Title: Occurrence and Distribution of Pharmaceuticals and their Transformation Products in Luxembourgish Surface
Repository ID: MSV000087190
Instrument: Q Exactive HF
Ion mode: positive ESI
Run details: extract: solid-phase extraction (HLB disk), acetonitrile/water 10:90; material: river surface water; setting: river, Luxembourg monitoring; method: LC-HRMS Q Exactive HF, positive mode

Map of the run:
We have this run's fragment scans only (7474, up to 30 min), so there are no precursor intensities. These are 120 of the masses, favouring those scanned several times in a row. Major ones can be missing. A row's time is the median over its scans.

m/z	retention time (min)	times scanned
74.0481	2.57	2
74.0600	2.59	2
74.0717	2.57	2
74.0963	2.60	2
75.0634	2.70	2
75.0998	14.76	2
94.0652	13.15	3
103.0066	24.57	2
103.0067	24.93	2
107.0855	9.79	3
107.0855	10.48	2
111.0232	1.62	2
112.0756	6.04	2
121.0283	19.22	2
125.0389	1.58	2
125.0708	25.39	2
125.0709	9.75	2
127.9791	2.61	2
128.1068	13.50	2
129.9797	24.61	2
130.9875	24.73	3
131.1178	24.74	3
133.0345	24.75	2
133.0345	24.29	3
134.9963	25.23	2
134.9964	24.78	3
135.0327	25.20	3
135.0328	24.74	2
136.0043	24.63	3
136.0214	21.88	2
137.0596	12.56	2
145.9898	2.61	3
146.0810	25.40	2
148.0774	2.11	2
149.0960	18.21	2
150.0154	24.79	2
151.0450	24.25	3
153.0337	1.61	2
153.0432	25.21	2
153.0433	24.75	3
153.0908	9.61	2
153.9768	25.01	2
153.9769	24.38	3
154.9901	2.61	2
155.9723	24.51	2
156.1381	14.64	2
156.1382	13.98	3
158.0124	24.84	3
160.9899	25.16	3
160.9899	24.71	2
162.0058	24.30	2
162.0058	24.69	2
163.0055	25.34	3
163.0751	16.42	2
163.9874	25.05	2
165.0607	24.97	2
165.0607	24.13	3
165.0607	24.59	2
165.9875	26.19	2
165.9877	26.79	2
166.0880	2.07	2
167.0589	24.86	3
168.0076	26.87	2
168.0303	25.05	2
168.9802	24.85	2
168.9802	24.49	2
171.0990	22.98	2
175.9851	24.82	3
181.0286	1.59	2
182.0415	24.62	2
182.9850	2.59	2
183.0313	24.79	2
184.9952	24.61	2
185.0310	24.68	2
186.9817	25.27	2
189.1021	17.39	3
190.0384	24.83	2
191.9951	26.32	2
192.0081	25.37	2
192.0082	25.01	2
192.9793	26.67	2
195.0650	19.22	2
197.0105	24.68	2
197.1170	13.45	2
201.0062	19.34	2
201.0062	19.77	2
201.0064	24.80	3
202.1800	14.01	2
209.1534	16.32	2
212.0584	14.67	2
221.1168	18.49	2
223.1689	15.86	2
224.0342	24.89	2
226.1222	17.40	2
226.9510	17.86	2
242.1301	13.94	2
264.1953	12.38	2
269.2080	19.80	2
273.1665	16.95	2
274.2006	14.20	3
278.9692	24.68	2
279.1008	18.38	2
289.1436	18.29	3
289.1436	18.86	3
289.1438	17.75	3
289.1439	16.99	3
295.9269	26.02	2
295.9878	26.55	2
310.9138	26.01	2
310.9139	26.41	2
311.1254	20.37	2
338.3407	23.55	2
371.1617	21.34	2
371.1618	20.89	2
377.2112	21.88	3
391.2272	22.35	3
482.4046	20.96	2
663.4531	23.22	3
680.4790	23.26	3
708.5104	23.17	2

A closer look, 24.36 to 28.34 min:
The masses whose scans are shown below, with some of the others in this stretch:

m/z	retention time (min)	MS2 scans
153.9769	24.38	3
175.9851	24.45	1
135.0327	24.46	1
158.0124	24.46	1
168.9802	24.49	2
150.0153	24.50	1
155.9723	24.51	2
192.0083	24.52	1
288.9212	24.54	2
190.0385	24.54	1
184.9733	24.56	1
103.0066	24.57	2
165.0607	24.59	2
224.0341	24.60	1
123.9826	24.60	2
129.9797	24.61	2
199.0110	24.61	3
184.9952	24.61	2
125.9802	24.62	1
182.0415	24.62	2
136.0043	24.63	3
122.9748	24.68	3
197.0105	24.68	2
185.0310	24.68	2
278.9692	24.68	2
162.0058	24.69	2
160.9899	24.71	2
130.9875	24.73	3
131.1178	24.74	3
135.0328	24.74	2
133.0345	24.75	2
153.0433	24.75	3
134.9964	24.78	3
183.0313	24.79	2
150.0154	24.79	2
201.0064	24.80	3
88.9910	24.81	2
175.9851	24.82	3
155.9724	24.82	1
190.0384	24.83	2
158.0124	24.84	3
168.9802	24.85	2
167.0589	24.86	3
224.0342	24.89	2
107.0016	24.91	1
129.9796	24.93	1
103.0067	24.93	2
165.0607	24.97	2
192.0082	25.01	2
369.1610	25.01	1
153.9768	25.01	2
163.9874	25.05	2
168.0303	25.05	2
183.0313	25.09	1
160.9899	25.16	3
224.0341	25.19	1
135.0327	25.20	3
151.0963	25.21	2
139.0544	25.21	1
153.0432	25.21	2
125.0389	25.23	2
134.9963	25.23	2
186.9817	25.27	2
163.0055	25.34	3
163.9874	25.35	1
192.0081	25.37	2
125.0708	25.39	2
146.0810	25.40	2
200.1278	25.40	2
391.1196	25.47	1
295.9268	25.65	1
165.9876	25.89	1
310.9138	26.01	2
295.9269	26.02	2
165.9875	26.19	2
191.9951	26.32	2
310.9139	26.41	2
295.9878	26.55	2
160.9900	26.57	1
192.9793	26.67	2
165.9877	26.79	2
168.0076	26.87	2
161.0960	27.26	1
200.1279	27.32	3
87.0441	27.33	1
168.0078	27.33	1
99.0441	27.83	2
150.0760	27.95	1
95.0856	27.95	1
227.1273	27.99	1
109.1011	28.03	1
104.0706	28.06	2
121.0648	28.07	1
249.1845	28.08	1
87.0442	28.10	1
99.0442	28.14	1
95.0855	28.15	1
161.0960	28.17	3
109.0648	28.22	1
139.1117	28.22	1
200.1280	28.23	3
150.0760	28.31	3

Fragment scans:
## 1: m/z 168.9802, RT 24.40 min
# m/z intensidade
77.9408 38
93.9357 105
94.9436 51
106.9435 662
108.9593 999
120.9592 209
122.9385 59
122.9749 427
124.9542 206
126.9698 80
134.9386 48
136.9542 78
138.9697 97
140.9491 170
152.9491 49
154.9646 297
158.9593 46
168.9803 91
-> Reads as inorganic or metal-containing ion.

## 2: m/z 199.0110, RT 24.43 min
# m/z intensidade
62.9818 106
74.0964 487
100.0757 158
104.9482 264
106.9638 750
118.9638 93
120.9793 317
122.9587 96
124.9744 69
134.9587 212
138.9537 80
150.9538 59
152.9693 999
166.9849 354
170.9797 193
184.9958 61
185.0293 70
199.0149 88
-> Reads as inorganic or metal-containing ion.

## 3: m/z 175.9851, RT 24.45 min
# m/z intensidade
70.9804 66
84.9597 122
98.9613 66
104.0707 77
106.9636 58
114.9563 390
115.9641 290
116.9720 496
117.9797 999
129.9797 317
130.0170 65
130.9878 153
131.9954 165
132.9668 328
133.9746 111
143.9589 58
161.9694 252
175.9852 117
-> Reads as inorganic or metal-containing ion.

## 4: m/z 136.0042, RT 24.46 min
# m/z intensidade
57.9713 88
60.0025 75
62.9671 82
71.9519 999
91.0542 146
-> Reads as inorganic or metal-containing ion.

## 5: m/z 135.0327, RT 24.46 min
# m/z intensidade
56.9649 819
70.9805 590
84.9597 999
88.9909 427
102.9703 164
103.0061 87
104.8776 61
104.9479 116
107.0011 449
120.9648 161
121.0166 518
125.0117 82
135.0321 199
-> Probably not a sample metabolite as such: calcium adduct ion, CaC3H11O3+.

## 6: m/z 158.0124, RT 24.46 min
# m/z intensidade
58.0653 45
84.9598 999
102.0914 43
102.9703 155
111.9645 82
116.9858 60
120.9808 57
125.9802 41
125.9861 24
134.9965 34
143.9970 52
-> Reads as inorganic or metal-containing ion. This scan alone may not settle the call.

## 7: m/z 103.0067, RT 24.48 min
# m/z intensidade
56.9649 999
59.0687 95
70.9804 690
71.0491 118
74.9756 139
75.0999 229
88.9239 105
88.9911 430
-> Probably not a sample metabolite as such: calcium adduct ion, CaC2H7O2+.

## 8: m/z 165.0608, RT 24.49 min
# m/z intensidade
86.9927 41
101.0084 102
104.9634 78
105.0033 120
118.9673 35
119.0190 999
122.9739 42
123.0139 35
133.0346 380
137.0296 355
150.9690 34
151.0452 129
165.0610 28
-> Probably not a sample metabolite as such: magnesium adduct ion, MgC4H13O5+.

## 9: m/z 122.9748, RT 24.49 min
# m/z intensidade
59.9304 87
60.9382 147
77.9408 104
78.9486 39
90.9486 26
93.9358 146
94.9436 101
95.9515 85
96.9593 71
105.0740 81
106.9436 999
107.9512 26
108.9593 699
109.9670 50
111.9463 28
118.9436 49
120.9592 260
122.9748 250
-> Reads as inorganic or metal-containing ion.

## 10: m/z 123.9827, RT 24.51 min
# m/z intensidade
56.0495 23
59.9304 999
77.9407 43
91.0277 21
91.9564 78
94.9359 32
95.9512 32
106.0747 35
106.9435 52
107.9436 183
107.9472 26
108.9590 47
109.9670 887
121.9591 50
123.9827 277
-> Reads as inorganic or metal-containing ion.

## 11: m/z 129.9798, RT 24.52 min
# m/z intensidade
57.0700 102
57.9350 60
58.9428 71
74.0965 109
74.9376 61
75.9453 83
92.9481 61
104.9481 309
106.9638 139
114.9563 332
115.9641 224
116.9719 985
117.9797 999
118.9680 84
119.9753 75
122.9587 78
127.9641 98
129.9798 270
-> Reads as inorganic or metal-containing ion.

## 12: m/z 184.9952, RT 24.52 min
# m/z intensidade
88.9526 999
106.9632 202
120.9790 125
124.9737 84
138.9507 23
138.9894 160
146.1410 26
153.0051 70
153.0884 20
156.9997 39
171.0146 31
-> Reads as inorganic or metal-containing ion.

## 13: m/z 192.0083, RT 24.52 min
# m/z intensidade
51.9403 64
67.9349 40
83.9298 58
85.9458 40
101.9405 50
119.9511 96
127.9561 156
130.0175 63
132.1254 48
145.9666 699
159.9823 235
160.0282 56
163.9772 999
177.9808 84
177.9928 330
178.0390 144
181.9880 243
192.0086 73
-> Reads as inorganic or metal-containing ion.

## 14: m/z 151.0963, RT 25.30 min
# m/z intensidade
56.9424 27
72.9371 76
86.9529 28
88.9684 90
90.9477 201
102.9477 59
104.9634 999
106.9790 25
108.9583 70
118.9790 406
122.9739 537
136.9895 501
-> Ion C6H15O4+, likely [M+H]+ of C6H14O4; structure open. Some main peaks are unassigned, so the spectrum may be mixed.

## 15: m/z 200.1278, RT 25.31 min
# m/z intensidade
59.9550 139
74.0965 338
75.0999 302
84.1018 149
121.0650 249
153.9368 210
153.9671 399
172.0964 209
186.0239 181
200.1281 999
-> Precursor loses C2H4 to 172.0964. Ion C10H18NO3+, likely [M+H]+ of C10H17NO3; structure open.

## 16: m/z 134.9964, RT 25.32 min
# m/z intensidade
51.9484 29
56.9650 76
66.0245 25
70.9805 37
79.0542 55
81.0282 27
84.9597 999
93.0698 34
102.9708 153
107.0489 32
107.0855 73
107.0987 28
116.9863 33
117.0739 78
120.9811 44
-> Reads as inorganic or metal-containing ion.

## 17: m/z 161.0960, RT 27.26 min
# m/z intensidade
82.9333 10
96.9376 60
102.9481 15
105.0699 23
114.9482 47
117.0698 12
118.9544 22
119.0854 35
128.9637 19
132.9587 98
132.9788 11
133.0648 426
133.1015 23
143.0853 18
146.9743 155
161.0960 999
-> The ion is C11H13O+.

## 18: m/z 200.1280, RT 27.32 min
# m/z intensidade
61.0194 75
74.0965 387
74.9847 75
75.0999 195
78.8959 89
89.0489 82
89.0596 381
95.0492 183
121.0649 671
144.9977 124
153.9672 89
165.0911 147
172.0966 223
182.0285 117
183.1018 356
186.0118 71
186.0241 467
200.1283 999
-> The ion is C10H18NO3+. Likely class: Phenol ethers.

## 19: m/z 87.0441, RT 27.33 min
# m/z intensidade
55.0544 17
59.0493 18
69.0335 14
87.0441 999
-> Ion C4H7O2+, likely [M+H]+ of C4H6O2; structure open.
Ranked candidates: Vinyl acetate, C=COC(C)=O as [M+H]+ (15%) | 1,4-Butynediol, OCC#CCO as [M+H]+ (5%) | gamma-Butyrolactone, O=C1CCCO1 as [M+H]+ (5%) | 3-hydroxybutyric acid, CC(O)CC(=O)O as [M+H-H2O]+ (5%) | something else (70%)

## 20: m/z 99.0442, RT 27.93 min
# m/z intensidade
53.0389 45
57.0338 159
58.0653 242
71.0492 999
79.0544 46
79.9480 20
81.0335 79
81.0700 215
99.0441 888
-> The ion is C5H7O2+.

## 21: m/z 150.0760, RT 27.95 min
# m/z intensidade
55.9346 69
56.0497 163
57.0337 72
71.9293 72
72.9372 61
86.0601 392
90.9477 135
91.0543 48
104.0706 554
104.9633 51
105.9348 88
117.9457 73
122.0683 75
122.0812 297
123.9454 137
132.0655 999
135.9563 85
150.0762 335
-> Ion C5H12NO4+, likely [M+H]+ of C5H11NO4; structure open.
Ranked candidates for C5H11NO4 [M+H]+: N-[1,3-dihydroxy-2-(hydroxymethyl)propan-2-yl]formamide, O=CNC(CO)(CO)CO (17%) | N-(2,3,4-trihydroxybutyl)formamide, O=CNCC(O)C(O)CO (6%) | something else (77%)

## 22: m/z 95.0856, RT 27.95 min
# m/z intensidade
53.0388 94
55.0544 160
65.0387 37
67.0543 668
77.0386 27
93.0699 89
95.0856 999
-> The ion is C7H11+.

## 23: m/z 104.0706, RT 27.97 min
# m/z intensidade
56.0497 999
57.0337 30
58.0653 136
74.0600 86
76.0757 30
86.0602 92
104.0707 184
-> The ion is C4H10NO2+.

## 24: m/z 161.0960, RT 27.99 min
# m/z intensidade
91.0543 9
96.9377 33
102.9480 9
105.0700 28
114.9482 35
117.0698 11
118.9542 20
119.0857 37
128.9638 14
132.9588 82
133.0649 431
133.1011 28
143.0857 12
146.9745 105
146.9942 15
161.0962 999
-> The ion is C11H13O+.

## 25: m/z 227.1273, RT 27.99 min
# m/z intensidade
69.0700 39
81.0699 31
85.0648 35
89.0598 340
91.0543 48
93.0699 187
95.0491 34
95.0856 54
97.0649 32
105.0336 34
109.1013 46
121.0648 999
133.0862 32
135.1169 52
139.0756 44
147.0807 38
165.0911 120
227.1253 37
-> Tentative composition C12H19O4+.

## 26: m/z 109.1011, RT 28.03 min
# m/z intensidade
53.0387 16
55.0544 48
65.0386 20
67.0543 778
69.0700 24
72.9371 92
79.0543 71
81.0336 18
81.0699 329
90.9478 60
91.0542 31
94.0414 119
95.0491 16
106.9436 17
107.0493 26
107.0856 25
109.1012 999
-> The ion is C8H13+.

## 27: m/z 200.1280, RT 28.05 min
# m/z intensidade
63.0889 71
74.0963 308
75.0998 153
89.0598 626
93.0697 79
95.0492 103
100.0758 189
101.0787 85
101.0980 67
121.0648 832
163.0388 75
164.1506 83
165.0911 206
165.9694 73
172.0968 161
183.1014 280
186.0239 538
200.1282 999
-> The ion is C10H18NO3+. Likely class: Phenol ethers.

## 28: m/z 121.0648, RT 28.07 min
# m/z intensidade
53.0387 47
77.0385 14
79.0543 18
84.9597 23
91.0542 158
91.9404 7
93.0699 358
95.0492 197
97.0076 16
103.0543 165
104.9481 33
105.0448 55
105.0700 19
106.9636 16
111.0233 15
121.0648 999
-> The ion is C8H9O+. May be an in-source fragment.

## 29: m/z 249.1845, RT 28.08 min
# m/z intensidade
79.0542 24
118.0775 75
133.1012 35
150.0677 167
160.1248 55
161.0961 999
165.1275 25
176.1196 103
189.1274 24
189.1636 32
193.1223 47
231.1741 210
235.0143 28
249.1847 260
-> Tentative composition C16H25O2+.

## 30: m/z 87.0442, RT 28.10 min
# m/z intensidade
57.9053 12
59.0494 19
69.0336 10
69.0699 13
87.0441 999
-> Ion C4H7O2+, likely [M+H]+ of C4H6O2; structure open.
Ranked candidates for C4H6O2 [M+H]+: CC(=O)C(C)=O (30%) | 1,4-Butynediol, OCC#CCO (4%) | [(E)-prop-1-enyl] formate, CC=COC=O (4%) | 3,3-dimethyloxiran-2-one, CC1(C)OC1=O (4%) | something else (58%)

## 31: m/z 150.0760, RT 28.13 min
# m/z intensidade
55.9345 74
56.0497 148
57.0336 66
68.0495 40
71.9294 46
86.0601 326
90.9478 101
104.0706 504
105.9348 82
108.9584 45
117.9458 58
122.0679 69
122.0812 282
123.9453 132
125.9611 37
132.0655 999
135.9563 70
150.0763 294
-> Ion C5H12NO4+, likely [M+H]+ of C5H11NO4; structure open.
Ranked candidates for C5H11NO4 [M+H]+: N-[1,3-dihydroxy-2-(hydroxymethyl)propan-2-yl]formamide, O=CNC(CO)(CO)CO (17%) | N-(2,3,4-trihydroxybutyl)formamide, O=CNCC(O)C(O)CO (6%) | something else (77%)

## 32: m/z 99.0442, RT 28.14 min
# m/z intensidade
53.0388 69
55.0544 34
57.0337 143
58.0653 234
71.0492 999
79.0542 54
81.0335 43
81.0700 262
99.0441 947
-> The ion is C5H7O2+.

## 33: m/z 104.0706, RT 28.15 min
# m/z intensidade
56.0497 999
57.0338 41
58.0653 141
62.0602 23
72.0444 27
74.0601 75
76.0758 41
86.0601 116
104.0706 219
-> The ion is C4H10NO2+.

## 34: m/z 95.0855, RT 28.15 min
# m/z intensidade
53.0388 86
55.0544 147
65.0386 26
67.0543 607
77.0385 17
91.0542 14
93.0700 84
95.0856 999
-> The ion is C7H11+.

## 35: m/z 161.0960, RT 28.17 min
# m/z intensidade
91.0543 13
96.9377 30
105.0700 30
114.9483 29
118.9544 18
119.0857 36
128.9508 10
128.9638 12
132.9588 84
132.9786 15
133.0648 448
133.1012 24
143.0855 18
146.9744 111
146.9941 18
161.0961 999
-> The ion is C11H13O+.

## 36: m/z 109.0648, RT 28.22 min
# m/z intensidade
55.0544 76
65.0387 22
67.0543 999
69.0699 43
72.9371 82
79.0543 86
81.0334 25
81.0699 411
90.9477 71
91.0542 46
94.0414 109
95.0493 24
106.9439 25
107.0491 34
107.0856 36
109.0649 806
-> The ion is C7H9O+.

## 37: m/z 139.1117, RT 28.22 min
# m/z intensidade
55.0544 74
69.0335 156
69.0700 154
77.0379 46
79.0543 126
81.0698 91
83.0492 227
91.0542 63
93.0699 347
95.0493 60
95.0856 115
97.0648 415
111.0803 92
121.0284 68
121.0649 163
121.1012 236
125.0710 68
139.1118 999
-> The ion is C9H15O+.

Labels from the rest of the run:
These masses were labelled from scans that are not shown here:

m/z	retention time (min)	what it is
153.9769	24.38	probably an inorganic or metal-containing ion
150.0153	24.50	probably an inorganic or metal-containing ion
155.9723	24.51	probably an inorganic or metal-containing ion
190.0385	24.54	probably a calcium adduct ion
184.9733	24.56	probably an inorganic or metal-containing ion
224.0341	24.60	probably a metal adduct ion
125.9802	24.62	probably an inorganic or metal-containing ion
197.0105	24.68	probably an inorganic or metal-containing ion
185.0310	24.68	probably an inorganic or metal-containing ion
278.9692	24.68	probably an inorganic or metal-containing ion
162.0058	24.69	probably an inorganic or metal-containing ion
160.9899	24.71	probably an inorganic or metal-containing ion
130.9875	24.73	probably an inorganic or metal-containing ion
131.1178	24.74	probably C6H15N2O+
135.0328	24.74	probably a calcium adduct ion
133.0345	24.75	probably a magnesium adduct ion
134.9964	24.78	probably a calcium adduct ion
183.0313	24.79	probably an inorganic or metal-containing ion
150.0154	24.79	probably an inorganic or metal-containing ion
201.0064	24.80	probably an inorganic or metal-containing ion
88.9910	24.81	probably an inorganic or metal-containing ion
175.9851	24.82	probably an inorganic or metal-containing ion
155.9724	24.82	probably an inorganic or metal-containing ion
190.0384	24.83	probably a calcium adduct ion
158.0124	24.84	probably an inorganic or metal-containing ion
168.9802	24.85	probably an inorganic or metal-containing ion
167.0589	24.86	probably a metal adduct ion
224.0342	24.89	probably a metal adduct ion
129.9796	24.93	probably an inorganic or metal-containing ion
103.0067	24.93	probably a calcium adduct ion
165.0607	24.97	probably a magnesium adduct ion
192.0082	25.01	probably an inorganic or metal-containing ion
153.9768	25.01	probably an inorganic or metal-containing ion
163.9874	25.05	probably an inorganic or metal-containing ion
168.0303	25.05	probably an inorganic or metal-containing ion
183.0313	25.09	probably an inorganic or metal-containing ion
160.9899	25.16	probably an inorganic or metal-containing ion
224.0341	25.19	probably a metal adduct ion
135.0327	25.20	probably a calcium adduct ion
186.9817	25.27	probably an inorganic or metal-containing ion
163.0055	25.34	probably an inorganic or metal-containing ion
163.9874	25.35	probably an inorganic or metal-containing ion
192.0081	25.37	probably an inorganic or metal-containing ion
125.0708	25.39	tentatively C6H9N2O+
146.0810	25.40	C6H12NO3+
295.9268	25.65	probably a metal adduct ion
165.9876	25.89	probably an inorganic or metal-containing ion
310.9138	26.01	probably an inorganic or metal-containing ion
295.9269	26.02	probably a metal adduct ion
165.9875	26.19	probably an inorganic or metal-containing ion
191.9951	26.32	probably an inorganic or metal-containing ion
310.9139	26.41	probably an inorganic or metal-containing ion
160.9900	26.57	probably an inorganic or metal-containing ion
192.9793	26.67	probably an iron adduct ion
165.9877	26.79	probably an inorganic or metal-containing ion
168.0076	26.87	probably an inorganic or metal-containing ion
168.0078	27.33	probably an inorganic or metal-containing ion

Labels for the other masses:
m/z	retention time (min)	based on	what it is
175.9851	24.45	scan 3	probably an inorganic or metal-containing ion
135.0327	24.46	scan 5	probably a calcium adduct ion
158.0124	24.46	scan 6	probably an inorganic or metal-containing ion
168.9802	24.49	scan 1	probably an inorganic or metal-containing ion
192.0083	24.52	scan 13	probably an inorganic or metal-containing ion
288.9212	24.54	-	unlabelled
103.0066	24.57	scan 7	probably a calcium adduct ion
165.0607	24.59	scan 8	probably a magnesium adduct ion
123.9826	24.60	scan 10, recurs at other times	probably an inorganic or metal-containing ion (perhaps background, or a peak's tail)
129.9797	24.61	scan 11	probably an inorganic or metal-containing ion
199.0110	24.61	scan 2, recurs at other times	probably an inorganic or metal-containing ion (perhaps background, or a peak's tail)
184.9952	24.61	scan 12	probably an inorganic or metal-containing ion
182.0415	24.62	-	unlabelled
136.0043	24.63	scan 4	probably an inorganic or metal-containing ion
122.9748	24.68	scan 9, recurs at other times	probably an inorganic or metal-containing ion (perhaps background, or a peak's tail)
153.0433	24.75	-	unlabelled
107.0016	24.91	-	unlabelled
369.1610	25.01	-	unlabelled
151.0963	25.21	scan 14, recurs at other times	probably C6H14O4 [M+H]+ (the spectrum may be mixed) (perhaps background, or a peak's tail)
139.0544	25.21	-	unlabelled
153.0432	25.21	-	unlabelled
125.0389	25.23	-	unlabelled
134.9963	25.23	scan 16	probably an inorganic or metal-containing ion
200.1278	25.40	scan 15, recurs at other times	probably C10H17NO3 [M+H]+ (perhaps background, or a peak's tail)
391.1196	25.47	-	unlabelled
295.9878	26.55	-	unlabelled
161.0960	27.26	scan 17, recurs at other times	C11H13O+ (perhaps background, or a peak's tail)
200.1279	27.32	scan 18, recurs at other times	C10H18NO3+ (perhaps background, or a peak's tail)
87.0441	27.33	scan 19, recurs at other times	probably C4H6O2 [M+H]+ (perhaps background, or a peak's tail)
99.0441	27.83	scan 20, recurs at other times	C5H7O2+ (perhaps background, or a peak's tail)
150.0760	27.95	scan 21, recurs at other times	probably C5H11NO4 [M+H]+ (perhaps background, or a peak's tail)
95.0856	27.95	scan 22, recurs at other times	C7H11+ (perhaps background, or a peak's tail)
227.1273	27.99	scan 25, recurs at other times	tentatively C12H19O4+ (perhaps background, or a peak's tail)
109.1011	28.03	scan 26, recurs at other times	C8H13+ (perhaps background, or a peak's tail)
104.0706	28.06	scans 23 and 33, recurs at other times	C4H10NO2+ (perhaps background, or a peak's tail)
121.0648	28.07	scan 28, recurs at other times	C8H9O+ (perhaps background, or a peak's tail)
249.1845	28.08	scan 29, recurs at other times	tentatively C16H25O2+ (perhaps background, or a peak's tail)
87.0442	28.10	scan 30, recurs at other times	probably C4H6O2 [M+H]+ (perhaps background, or a peak's tail)
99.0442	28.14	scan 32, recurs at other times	C5H7O2+ (perhaps background, or a peak's tail)
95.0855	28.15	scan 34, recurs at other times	C7H11+ (perhaps background, or a peak's tail)
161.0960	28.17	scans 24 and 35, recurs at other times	C11H13O+ (perhaps background, or a peak's tail)
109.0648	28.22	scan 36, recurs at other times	C7H9O+ (perhaps background, or a peak's tail)
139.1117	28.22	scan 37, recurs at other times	C9H15O+ (perhaps background, or a peak's tail)
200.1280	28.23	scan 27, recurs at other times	C10H18NO3+ (perhaps background, or a peak's tail)
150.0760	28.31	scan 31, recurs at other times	probably C5H11NO4 [M+H]+ (perhaps background, or a peak's tail)